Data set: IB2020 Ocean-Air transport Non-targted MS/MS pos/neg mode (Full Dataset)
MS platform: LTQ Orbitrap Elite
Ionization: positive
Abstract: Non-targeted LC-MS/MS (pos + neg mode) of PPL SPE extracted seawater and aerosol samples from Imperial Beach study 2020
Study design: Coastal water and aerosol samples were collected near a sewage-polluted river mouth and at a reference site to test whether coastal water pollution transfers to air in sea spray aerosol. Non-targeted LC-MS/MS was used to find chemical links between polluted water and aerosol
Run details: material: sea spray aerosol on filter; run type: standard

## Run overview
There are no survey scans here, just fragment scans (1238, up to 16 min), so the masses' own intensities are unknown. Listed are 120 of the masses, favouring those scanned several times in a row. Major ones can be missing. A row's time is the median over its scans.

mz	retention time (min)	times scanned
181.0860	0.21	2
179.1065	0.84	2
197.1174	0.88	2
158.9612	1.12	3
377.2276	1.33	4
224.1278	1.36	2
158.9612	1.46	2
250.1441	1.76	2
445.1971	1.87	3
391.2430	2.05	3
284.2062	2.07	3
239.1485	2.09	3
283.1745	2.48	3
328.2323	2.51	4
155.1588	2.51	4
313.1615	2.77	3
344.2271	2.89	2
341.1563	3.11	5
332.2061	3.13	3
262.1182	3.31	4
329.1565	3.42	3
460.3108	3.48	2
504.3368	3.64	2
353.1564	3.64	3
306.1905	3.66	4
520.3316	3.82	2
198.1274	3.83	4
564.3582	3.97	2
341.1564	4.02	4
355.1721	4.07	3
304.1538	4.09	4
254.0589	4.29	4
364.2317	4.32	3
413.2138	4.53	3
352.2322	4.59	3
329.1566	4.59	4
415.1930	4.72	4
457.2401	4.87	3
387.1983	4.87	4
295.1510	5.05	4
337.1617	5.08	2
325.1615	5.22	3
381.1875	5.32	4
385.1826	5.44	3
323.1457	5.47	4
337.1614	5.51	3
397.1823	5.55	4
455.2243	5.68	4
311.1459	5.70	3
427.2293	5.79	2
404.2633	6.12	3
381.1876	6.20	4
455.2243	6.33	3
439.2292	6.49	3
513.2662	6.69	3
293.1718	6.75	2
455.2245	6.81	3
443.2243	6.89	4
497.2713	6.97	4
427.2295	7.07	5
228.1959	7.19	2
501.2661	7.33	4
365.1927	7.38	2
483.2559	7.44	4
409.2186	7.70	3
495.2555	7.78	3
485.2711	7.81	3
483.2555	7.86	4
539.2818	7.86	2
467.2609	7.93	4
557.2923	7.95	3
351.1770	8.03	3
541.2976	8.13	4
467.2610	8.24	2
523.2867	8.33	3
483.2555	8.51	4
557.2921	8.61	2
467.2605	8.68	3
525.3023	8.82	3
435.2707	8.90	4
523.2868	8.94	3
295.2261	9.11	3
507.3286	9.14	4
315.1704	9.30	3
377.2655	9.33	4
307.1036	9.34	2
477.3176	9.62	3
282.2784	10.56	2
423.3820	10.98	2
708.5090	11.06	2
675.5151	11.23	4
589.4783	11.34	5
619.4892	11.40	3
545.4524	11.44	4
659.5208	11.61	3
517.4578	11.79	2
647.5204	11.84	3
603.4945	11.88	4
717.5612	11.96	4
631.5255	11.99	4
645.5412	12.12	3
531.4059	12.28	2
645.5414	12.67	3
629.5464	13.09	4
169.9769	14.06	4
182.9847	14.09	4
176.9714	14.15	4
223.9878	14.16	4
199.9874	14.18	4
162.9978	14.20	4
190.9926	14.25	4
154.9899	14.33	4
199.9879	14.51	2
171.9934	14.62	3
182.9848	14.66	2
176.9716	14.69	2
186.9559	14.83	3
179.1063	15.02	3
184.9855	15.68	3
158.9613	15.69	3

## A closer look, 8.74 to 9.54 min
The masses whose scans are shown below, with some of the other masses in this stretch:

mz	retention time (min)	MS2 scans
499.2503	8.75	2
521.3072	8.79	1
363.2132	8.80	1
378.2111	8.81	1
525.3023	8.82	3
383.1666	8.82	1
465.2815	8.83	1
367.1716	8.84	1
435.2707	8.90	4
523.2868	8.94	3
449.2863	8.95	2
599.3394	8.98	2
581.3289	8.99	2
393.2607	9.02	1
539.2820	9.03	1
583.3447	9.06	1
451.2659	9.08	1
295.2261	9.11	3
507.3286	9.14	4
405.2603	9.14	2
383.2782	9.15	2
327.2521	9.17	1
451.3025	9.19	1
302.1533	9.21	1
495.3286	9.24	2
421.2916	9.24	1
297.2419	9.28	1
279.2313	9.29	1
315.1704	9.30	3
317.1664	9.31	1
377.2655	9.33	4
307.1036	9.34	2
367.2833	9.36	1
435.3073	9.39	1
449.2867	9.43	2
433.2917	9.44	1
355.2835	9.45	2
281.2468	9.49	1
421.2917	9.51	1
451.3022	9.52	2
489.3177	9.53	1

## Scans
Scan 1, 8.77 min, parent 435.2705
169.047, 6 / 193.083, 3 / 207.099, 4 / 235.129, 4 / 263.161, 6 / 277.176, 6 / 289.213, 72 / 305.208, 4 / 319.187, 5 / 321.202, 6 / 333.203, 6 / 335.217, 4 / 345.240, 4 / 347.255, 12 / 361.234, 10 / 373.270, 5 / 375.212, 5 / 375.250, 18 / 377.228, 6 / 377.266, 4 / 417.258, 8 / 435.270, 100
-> C23H40NaO6+; most likely C23H40O6 as [M+Na]+. No structure assigned.
Fragment ions:
- 435.270 = C23H40NaO6+ (precursor)
- 377.266 = C23H37O4+
- 377.228 = C20H34NaO5+ (C3H6O lost)
- 375.250 = C21H36NaO4+ (C2H4O2 lost)
- 375.212 = C20H32NaO5+ (C3H8O lost)
- 373.270 = C22H38NaO3+ (CH2O3 lost)
- 361.234 = C20H34NaO4+ (C3H6O2 lost)
- 347.255 = C20H36NaO3+ (C3H4O3 lost)
- 333.203 = C18H30NaO4+
- 321.202 = C17H30NaO4+
- 319.187 = C17H28NaO4+
- 305.208 = C17H30NaO3+
- 289.213 = C17H30NaO2+
- 277.176 = C15H26NaO3+
- 263.161 = C14H24NaO3+
- 235.129 = C12H20NaO3+
- 207.099 = C10H16NaO3+
- 193.083 = C9H14NaO3+
- 169.047 = C6H10NaO4+

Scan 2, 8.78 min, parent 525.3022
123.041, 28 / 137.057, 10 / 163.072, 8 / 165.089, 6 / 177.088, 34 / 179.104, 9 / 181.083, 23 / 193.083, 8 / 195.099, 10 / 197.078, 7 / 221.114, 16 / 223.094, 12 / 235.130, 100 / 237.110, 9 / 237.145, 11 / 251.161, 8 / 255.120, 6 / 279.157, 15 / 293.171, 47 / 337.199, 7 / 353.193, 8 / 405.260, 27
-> Best ion formula, uncertain: C26H46NaO9+.
Fragment ions:
- 405.260 = C22H38NaO5+
- 353.193 = C17H30NaO6+
- 337.199 = C19H29O5+
- 293.171 = C15H26NaO4+
- 255.120 = C11H20NaO5+
- 251.161 = C13H24NaO3+
- 237.145 = C12H22NaO3+
- 235.130 = C12H20NaO3+
- 223.094 = C10H16NaO4+
- 221.114 = C11H18NaO3+
- 197.078 = C8H14NaO4+
- 195.099 = C9H16NaO3+
- 193.083 = C9H14NaO3+
- 181.083 = C8H14NaO3+
- 179.104 = C9H16NaO2+
- 177.088 = C9H14NaO2+
- 165.089 = C8H14NaO2+
- 163.072 = C8H12NaO2+
- 137.057 = C6H10NaO2+

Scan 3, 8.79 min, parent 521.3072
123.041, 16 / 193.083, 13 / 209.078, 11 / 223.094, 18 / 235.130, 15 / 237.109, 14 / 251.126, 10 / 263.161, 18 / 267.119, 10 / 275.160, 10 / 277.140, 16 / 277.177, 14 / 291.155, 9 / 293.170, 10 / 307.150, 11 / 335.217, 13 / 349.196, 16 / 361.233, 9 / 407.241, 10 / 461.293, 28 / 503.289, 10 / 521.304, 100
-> No confident match or formula.

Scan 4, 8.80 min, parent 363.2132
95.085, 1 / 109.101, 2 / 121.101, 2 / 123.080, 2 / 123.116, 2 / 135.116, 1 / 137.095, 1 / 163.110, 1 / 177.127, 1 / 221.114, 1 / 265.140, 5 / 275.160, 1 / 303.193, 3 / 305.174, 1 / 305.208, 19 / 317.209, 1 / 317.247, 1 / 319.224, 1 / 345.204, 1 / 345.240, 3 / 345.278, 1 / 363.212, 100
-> C19H32NaO5+; most likely C19H32O5 as [M+Na]+. No structure assigned.
Fragment ions:
- 363.212 = C19H32NaO5+ (precursor)
- 319.224 = C18H32NaO3+ (CO2 lost)
- 305.208 = C17H30NaO3+ (C2H2O2 lost)
- 275.160 = C15H24NaO3+ (C4H8O2 lost)
- 265.140 = C13H22NaO4+ (C6H10O lost)
- 221.114 = C11H18NaO3+
- 177.127 = C12H17O+
- 163.110 = C11H15O+
- 137.095 = C9H13O+
- 135.116 = C10H15+
- 123.116 = C9H15+
- 123.080 = C8H11O+
- 121.101 = C9H13+
- 109.101 = C8H13+
- 95.085 = C7H11+

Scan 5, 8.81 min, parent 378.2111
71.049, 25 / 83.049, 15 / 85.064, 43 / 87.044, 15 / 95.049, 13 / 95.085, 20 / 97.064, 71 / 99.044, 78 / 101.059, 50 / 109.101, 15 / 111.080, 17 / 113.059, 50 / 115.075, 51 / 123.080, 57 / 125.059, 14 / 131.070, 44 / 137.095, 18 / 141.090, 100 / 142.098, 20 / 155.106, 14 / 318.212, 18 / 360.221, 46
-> Best ion formula, uncertain: C17H32NO8+. Another ion of the same compound would help confirm this.
Fragment ions:
- 155.106 = C9H15O2+
- 141.090 = C8H13O2+
- 137.095 = C9H13O+
- 131.070 = C6H11O3+
- 125.059 = C7H9O2+
- 123.080 = C8H11O+
- 115.075 = C6H11O2+
- 113.059 = C6H9O2+
- 111.080 = C7H11O+
- 109.101 = C8H13+
- 101.059 = C5H9O2+
- 99.044 = C5H7O2+
- 97.064 = C6H9O+
- 95.085 = C7H11+
- 95.049 = C6H7O+
- 87.044 = C4H7O2+
- 85.064 = C5H9O+
- 83.049 = C5H7O+
- 71.049 = C4H7O+

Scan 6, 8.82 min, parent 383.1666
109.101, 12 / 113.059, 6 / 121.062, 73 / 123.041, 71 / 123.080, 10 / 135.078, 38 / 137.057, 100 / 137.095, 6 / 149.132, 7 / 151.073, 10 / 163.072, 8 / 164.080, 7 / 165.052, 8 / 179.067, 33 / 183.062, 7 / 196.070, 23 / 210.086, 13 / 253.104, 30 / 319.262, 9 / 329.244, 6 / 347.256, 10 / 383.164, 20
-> C17H28NaO8+; most likely C17H28O8 as [M+Na]+. No structure assigned. A better scan would help confirm this.
Fragment ions:
- 383.164 = C17H28NaO8+ (precursor)
- 253.104 = C11H18NaO5+
- 183.062 = C7H12NaO4+
- 179.067 = C8H12NaO3+
- 165.052 = C7H10NaO3+
- 163.072 = C8H12NaO2+
- 151.073 = C7H12NaO2+
- 149.132 = C11H17+
- 137.095 = C9H13O+
- 137.057 = C6H10NaO2+
- 135.078 = C7H12NaO+
- 123.080 = C8H11O+
- 121.062 = C6H10NaO+
- 113.059 = C6H9O2+
- 109.101 = C8H13+

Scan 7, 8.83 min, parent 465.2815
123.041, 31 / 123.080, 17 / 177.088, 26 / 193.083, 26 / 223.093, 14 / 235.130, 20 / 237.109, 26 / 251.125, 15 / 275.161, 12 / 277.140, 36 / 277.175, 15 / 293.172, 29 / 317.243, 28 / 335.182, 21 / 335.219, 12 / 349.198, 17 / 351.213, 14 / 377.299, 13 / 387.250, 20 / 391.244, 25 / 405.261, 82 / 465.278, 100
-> Mass differences fit C2H4O2 to 405.261. Fragments with one fitting formula: 123.080 C8H11O+. Tentative formulas, best first: C24H42NaO7+ 0.20.

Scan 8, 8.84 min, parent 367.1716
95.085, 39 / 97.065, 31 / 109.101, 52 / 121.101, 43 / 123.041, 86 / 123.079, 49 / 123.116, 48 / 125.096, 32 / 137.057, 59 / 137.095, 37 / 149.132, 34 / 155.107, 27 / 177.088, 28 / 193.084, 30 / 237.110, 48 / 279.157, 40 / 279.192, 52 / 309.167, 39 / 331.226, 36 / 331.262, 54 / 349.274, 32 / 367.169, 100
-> Best ion formula, uncertain: C17H28NaO7+.
Structure candidates for C17H28O7 [M+Na]+, most likely first:
- CC(=O)OCC1OC(C(C)(C)C)C(OC(C)=O)C(C)C1OC(C)=O 0.10
- none of these 0.90
Fragment ions:
- 367.169 = C17H28NaO7+ (precursor)
- 309.167 = C15H26NaO5+ (C2H2O2 lost)
- 279.192 = C15H28NaO3+ (C2O4 lost)
- 237.110 = C11H18NaO4+
- 177.088 = C9H14NaO2+
- 149.132 = C11H17+
- 137.095 = C9H13O+
- 137.057 = C6H10NaO2+
- 125.096 = C8H13O+
- 123.116 = C9H15+
- 123.079 = C8H11O+
- 121.101 = C9H13+
- 109.101 = C8H13+
- 97.065 = C6H9O+
- 95.085 = C7H11+

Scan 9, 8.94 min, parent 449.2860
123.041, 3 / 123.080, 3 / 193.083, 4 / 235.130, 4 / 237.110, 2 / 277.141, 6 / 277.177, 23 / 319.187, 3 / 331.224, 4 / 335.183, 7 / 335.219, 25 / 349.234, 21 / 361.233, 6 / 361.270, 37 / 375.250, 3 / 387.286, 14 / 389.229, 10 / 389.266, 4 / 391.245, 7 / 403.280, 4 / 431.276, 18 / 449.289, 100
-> Mass differences fit H2O to 431.276, CH2O2 to 403.280. Fragments with one fitting formula: 123.080 C8H11O+. Tentative formulas, best first: C24H42NaO6+ 0.24.

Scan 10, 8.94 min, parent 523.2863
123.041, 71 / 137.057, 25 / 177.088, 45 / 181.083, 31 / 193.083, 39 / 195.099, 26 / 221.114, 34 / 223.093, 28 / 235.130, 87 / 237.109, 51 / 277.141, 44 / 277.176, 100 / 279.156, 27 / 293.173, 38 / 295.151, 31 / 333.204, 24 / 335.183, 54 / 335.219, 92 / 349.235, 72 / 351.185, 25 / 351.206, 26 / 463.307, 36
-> C26H44NaO9+; most likely C26H44O9 as [M+Na]+. No structure assigned.
Fragment ions:
- 335.219 = C20H31O4+
- 335.183 = C17H28NaO5+
- 333.204 = C20H29O4+
- 295.151 = C14H24NaO5+
- 293.173 = C17H25O4+
- 279.156 = C14H24NaO4+
- 277.176 = C15H26NaO3+
- 237.109 = C11H18NaO4+
- 235.130 = C12H20NaO3+
- 223.093 = C10H16NaO4+
- 221.114 = C11H18NaO3+
- 195.099 = C9H16NaO3+
- 193.083 = C9H14NaO3+
- 181.083 = C8H14NaO3+
- 177.088 = C9H14NaO2+
- 137.057 = C6H10NaO2+

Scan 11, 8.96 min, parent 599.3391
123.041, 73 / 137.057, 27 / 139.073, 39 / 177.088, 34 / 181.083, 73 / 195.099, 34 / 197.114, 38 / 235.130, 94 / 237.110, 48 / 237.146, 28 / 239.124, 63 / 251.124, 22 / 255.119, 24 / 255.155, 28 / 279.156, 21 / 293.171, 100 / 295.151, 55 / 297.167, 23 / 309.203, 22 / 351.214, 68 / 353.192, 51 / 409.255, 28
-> Best ion formula, uncertain: C29H52NaO11+. Another ion of the same compound would help confirm this.
Fragment ions:
- 409.255 = C21H38NaO6+
- 353.192 = C17H30NaO6+
- 351.214 = C18H32NaO5+
- 309.203 = C16H30NaO4+
- 297.167 = C14H26NaO5+
- 295.151 = C14H24NaO5+
- 293.171 = C15H26NaO4+
- 279.156 = C14H24NaO4+
- 255.155 = C12H24NaO4+
- 255.119 = C11H20NaO5+
- 251.124 = C12H20NaO4+
- 239.124 = C11H20NaO4+
- 237.146 = C12H22NaO3+
- 237.110 = C11H18NaO4+
- 235.130 = C12H20NaO3+
- 197.114 = C9H18NaO3+
- 195.099 = C9H16NaO3+
- 181.083 = C8H14NaO3+
- 177.088 = C9H14NaO2+
- 139.073 = C6H12NaO2+
- 137.057 = C6H10NaO2+

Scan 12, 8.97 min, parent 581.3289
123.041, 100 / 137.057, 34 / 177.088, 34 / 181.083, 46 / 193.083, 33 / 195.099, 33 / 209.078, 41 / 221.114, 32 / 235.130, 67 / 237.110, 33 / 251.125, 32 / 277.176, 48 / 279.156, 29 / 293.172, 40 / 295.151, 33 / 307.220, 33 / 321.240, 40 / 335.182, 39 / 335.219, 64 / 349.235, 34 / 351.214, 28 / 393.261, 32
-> Best ion formula, uncertain: C29H50NaO10+. A better scan would help confirm this.
Fragment ions:
- 393.261 = C21H38NaO5+
- 351.214 = C18H32NaO5+
- 349.235 = C19H34NaO4+
- 335.219 = C18H32NaO4+
- 335.182 = C17H28NaO5+
- 321.240 = C18H34NaO3+
- 295.151 = C14H24NaO5+
- 279.156 = C14H24NaO4+
- 277.176 = C15H26NaO3+
- 251.125 = C12H20NaO4+
- 235.130 = C12H20NaO3+
- 221.114 = C11H18NaO3+
- 209.078 = C9H14NaO4+
- 195.099 = C9H16NaO3+
- 193.083 = C9H14NaO3+
- 181.083 = C8H14NaO3+
- 177.088 = C9H14NaO2+
- 137.057 = C6H10NaO2+

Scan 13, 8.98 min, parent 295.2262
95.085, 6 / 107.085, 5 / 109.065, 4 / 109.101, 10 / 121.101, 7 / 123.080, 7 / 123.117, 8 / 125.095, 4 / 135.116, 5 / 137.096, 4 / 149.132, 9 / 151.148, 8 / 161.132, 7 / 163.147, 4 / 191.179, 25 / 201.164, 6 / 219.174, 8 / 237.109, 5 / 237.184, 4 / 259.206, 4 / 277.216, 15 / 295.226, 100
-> The ion is C18H31O3+.
Fragment ions:
- 295.226 = C18H31O3+ (precursor)
- 277.216 = C18H29O2+ (H2O lost)
- 237.184 = C15H25O2+ (C3H6O lost)
- 219.174 = C15H23O+ (C3H8O2 lost)
- 201.164 = C15H21+
- 191.179 = C14H23+
- 163.147 = C12H19+
- 161.132 = C12H17+
- 151.148 = C11H19+
- 149.132 = C11H17+
- 137.096 = C9H13O+
- 135.116 = C10H15+
- 125.095 = C8H13O+
- 123.117 = C9H15+
- 123.080 = C8H11O+
- 121.101 = C9H13+
- 109.101 = C8H13+
- 109.065 = C7H9O+
- 107.085 = C8H11+
- 95.085 = C7H11+

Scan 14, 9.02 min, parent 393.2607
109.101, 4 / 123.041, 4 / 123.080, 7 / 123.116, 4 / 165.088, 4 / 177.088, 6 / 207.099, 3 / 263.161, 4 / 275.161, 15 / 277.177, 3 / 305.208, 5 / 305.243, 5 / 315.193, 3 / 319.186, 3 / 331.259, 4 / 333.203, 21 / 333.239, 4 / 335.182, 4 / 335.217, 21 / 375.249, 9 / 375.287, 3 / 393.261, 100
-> Best ion formula, uncertain: C21H38NaO5+.
Structure candidates for C21H38O5 [M+Na]+, most likely first:
- CCC1OC(=O)C(C)C(O)C(C)CC(C)CC(C)C(=O)C(C)C(O)C1C 0.10
- none of these 0.90
Fragment ions:
- 393.261 = C21H38NaO5+ (precursor)
- 375.249 = C21H36NaO4+ (H2O lost)
- 335.217 = C18H32NaO4+ (C3H6O lost)
- 335.182 = C17H28NaO5+ (C4H10 lost)
- 333.239 = C19H34NaO3+ (C2H4O2 lost)
- 333.203 = C18H30NaO4+ (C3H8O lost)
- 331.259 = C20H36NaO2+ (CH2O3 lost)
- 319.186 = C17H28NaO4+ (C4H10O lost)
- 305.243 = C18H34NaO2+ (C3H4O3 lost)
- 305.208 = C17H30NaO3+ (C4H8O2 lost)
- 277.177 = C15H26NaO3+
- 275.161 = C15H24NaO3+
- 263.161 = C14H24NaO3+
- 207.099 = C10H16NaO3+
- 177.088 = C9H14NaO2+
- 165.088 = C8H14NaO2+
- 123.116 = C9H15+
- 123.080 = C8H11O+
- 109.101 = C8H13+

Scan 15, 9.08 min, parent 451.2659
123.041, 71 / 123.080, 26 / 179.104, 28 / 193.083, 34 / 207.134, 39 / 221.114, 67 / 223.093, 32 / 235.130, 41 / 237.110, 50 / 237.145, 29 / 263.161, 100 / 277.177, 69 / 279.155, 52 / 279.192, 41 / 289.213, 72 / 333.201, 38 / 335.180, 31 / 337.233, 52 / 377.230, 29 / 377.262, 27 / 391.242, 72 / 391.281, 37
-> Best ion formula, uncertain: C23H40NaO7+.
Fragment ions:
- 377.230 = C22H33O5+
- 337.233 = C18H34NaO4+
- 289.213 = C17H30NaO2+
- 279.192 = C15H28NaO3+
- 279.155 = C14H24NaO4+
- 277.177 = C15H26NaO3+
- 263.161 = C14H24NaO3+
- 237.145 = C12H22NaO3+
- 237.110 = C11H18NaO4+
- 235.130 = C12H20NaO3+
- 223.093 = C10H16NaO4+
- 221.114 = C11H18NaO3+
- 207.134 = C11H20NaO2+
- 193.083 = C9H14NaO3+
- 179.104 = C9H16NaO2+
- 123.080 = C8H11O+

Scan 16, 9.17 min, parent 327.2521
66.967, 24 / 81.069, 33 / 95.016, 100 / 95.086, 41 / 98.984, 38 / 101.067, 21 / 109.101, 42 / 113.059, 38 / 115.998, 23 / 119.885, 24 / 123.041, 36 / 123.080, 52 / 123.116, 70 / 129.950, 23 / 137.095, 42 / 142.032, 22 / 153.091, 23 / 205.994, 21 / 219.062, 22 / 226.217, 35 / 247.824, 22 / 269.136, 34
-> Best ion formula, uncertain: C19H35O4+.

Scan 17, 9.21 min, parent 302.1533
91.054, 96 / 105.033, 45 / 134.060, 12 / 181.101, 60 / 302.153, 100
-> Likely N,N-dibenzylbenzamide, O=C(c1ccccc1)N(Cc1ccccc1)Cc1ccccc1 (C21H19NO, [M+H]+). Likely class: Benzene and substituted derivatives.
Structure candidates for C21H19NO [M+H]+, most likely first:
- N,N-dibenzylbenzamide, O=C(c1ccccc1)N(Cc1ccccc1)Cc1ccccc1 0.73
- none of these 0.27
Fragment ions:
- 302.153 = C21H20NO+ (precursor)
- 181.101 = C14H13+
- 134.060 = C8H8NO+
- 105.033 = C7H5O+ benzoyl
- 91.054 = C7H7+ benzyl/tropylium

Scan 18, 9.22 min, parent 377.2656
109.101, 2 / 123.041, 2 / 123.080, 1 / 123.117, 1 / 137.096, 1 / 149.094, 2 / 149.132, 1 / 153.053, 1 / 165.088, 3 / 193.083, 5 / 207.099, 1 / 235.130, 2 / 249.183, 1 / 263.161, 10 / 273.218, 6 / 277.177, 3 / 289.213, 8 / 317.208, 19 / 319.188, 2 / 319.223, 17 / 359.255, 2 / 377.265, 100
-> C21H38NaO4+; most likely C21H38O4 as [M+Na]+. No structure assigned.
Fragment ions:
- 377.265 = C21H38NaO4+ (precursor)
- 359.255 = C21H36NaO3+ (H2O lost)
- 319.223 = C18H32NaO3+ (C3H6O lost)
- 317.208 = C18H30NaO3+ (C3H8O lost)
- 289.213 = C17H30NaO2+ (C4H8O2 lost)
- 277.177 = C15H26NaO3+
- 273.218 = C17H30NaO+
- 263.161 = C14H24NaO3+
- 235.130 = C12H20NaO3+
- 207.099 = C10H16NaO3+
- 193.083 = C9H14NaO3+
- 165.088 = C8H14NaO2+
- 149.132 = C11H17+
- 149.094 = C8H14NaO+
- 137.096 = C9H13O+
- 123.117 = C9H15+
- 123.080 = C8H11O+
- 109.101 = C8H13+

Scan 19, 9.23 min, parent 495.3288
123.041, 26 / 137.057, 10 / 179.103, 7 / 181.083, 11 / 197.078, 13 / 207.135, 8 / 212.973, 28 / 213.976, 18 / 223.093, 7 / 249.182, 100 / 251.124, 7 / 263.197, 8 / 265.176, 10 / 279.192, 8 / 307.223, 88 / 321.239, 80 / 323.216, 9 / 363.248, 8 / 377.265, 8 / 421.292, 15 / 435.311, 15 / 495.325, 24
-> Best ion formula, uncertain: C26H48NaO7+. Another ion of the same compound would help confirm this.
Fragment ions:
- 495.325 = C26H48NaO7+ (precursor)
- 421.292 = C23H42NaO5+ (C3H6O2 lost)
- 377.265 = C21H38NaO4+
- 363.248 = C20H36NaO4+
- 321.239 = C18H34NaO3+
- 307.223 = C17H32NaO3+
- 279.192 = C15H28NaO3+
- 265.176 = C14H26NaO3+
- 263.197 = C15H28NaO2+
- 251.124 = C12H20NaO4+
- 249.182 = C14H26NaO2+
- 223.093 = C10H16NaO4+
- 207.135 = C11H20NaO2+
- 197.078 = C8H14NaO4+
- 181.083 = C8H14NaO3+
- 179.103 = C9H16NaO2+
- 137.057 = C6H10NaO2+

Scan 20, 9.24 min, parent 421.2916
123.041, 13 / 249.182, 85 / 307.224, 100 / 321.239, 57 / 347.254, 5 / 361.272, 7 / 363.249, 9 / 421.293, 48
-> C23H42NaO5+; most likely C23H42O5 as [M+Na]+. No structure assigned.
Fragment ions:
- 421.293 = C23H42NaO5+ (precursor)
- 363.249 = C20H36NaO4+ (C3H6O lost)
- 361.272 = C23H37O3+
- 347.254 = C20H36NaO3+ (C3H6O2 lost)
- 321.239 = C18H34NaO3+
- 307.224 = C17H32NaO3+
- 249.182 = C14H26NaO2+

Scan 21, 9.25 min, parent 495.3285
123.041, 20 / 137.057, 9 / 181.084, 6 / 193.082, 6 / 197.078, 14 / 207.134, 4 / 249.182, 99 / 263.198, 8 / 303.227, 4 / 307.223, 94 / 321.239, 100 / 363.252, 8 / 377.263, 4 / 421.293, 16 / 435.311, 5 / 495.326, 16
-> Best ion formula, uncertain: C26H48NaO7+. Another ion of the same compound would help confirm this.
Fragment ions:
- 495.326 = C26H48NaO7+ (precursor)
- 421.293 = C25H41O5+
- 321.239 = C18H34NaO3+
- 307.223 = C17H32NaO3+
- 263.198 = C15H28NaO2+
- 249.182 = C14H26NaO2+
- 207.134 = C11H20NaO2+
- 197.078 = C8H14NaO4+
- 193.082 = C9H14NaO3+
- 181.084 = C8H14NaO3+
- 137.057 = C6H10NaO2+

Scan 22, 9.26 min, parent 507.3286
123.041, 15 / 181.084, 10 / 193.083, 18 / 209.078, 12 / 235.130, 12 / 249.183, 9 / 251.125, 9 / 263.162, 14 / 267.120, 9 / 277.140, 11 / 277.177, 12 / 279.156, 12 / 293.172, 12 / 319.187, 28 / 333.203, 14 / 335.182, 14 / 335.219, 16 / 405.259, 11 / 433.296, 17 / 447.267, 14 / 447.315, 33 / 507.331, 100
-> No confident match or formula.

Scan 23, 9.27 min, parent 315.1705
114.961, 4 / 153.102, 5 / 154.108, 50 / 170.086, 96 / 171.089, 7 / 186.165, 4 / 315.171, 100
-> Fragments with one fitting formula: 154.108 C6H12N5+, 153.102 C8H13N2O+.

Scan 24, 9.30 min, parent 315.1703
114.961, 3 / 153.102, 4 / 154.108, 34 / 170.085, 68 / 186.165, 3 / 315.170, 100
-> Fragments with one fitting formula: 154.108 C6H12N5+, 153.102 C8H13N2O+.

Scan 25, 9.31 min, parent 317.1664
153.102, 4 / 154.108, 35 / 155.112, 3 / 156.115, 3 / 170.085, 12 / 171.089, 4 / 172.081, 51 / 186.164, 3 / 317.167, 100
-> Fragments with one fitting formula: 154.108 C6H12N5+, 153.102 C8H13N2O+.

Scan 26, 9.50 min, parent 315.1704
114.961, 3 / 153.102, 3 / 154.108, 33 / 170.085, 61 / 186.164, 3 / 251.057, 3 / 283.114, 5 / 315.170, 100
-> Fragments with one fitting formula: 154.108 C6H12N5+, 153.102 C8H13N2O+.

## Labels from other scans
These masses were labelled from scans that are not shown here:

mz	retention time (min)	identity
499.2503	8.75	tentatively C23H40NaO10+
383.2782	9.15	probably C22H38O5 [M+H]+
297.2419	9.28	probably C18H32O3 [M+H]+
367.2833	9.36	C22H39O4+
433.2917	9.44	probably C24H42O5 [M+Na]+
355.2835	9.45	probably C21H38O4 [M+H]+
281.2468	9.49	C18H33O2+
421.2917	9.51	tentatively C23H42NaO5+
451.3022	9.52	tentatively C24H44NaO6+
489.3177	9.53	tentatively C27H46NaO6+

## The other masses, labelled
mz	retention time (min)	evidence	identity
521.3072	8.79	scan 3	not assigned
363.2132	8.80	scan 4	probably C19H32O5 [M+Na]+
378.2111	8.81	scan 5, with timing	probably [M+NH4]+ of the molecule that gives 383.1666 (C17H28O8)
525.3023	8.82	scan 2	tentatively C26H46NaO9+
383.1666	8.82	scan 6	probably C17H28O8 [M+Na]+
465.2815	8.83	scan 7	not assigned
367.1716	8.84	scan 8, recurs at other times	tentatively C17H28NaO7+ (perhaps background, or a peak's tail)
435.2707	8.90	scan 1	probably C23H40O6 [M+Na]+
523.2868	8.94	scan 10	probably C26H44O9 [M+Na]+
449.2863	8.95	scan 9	not assigned
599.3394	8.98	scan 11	tentatively C29H52NaO11+
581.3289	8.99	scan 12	tentatively C29H50NaO10+
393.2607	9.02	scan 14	tentatively C21H38NaO5+
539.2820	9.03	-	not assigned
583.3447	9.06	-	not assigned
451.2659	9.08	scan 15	tentatively C23H40NaO7+
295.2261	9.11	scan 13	C18H31O3+
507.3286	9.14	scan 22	not assigned
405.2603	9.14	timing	probably [M+Na]+ of the molecule that gives 383.2782 (C22H38O5)
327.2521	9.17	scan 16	tentatively C19H35O4+
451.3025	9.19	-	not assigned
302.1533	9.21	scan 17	likely N,N-dibenzylbenzamide, C21H19NO [M+H]+, usually a lab contaminant
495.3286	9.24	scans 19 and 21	tentatively C26H48NaO7+
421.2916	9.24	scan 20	probably C23H42O5 [M+Na]+
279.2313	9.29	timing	probably [M+H-H2O]+ of the molecule that gives 297.2419 (C18H32O3)
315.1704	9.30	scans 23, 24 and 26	not assigned
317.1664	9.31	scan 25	not assigned
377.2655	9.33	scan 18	probably C21H38O4 [M+Na]+
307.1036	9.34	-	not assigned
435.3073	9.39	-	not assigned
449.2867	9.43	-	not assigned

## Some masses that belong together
- At 8.82 min, 2 masses probably come from one molecule, C17H28O8: 383.1666 [M+Na]+ and 378.2111 [M+NH4]+.
- At 9.15 min, 2 masses probably come from one molecule, C22H38O5: 383.2782 [M+H]+ and 405.2603 [M+Na]+.
- At 9.28 min, 2 masses probably come from one molecule, C18H32O3: 297.2419 [M+H]+ and 279.2313 [M+H-H2O]+.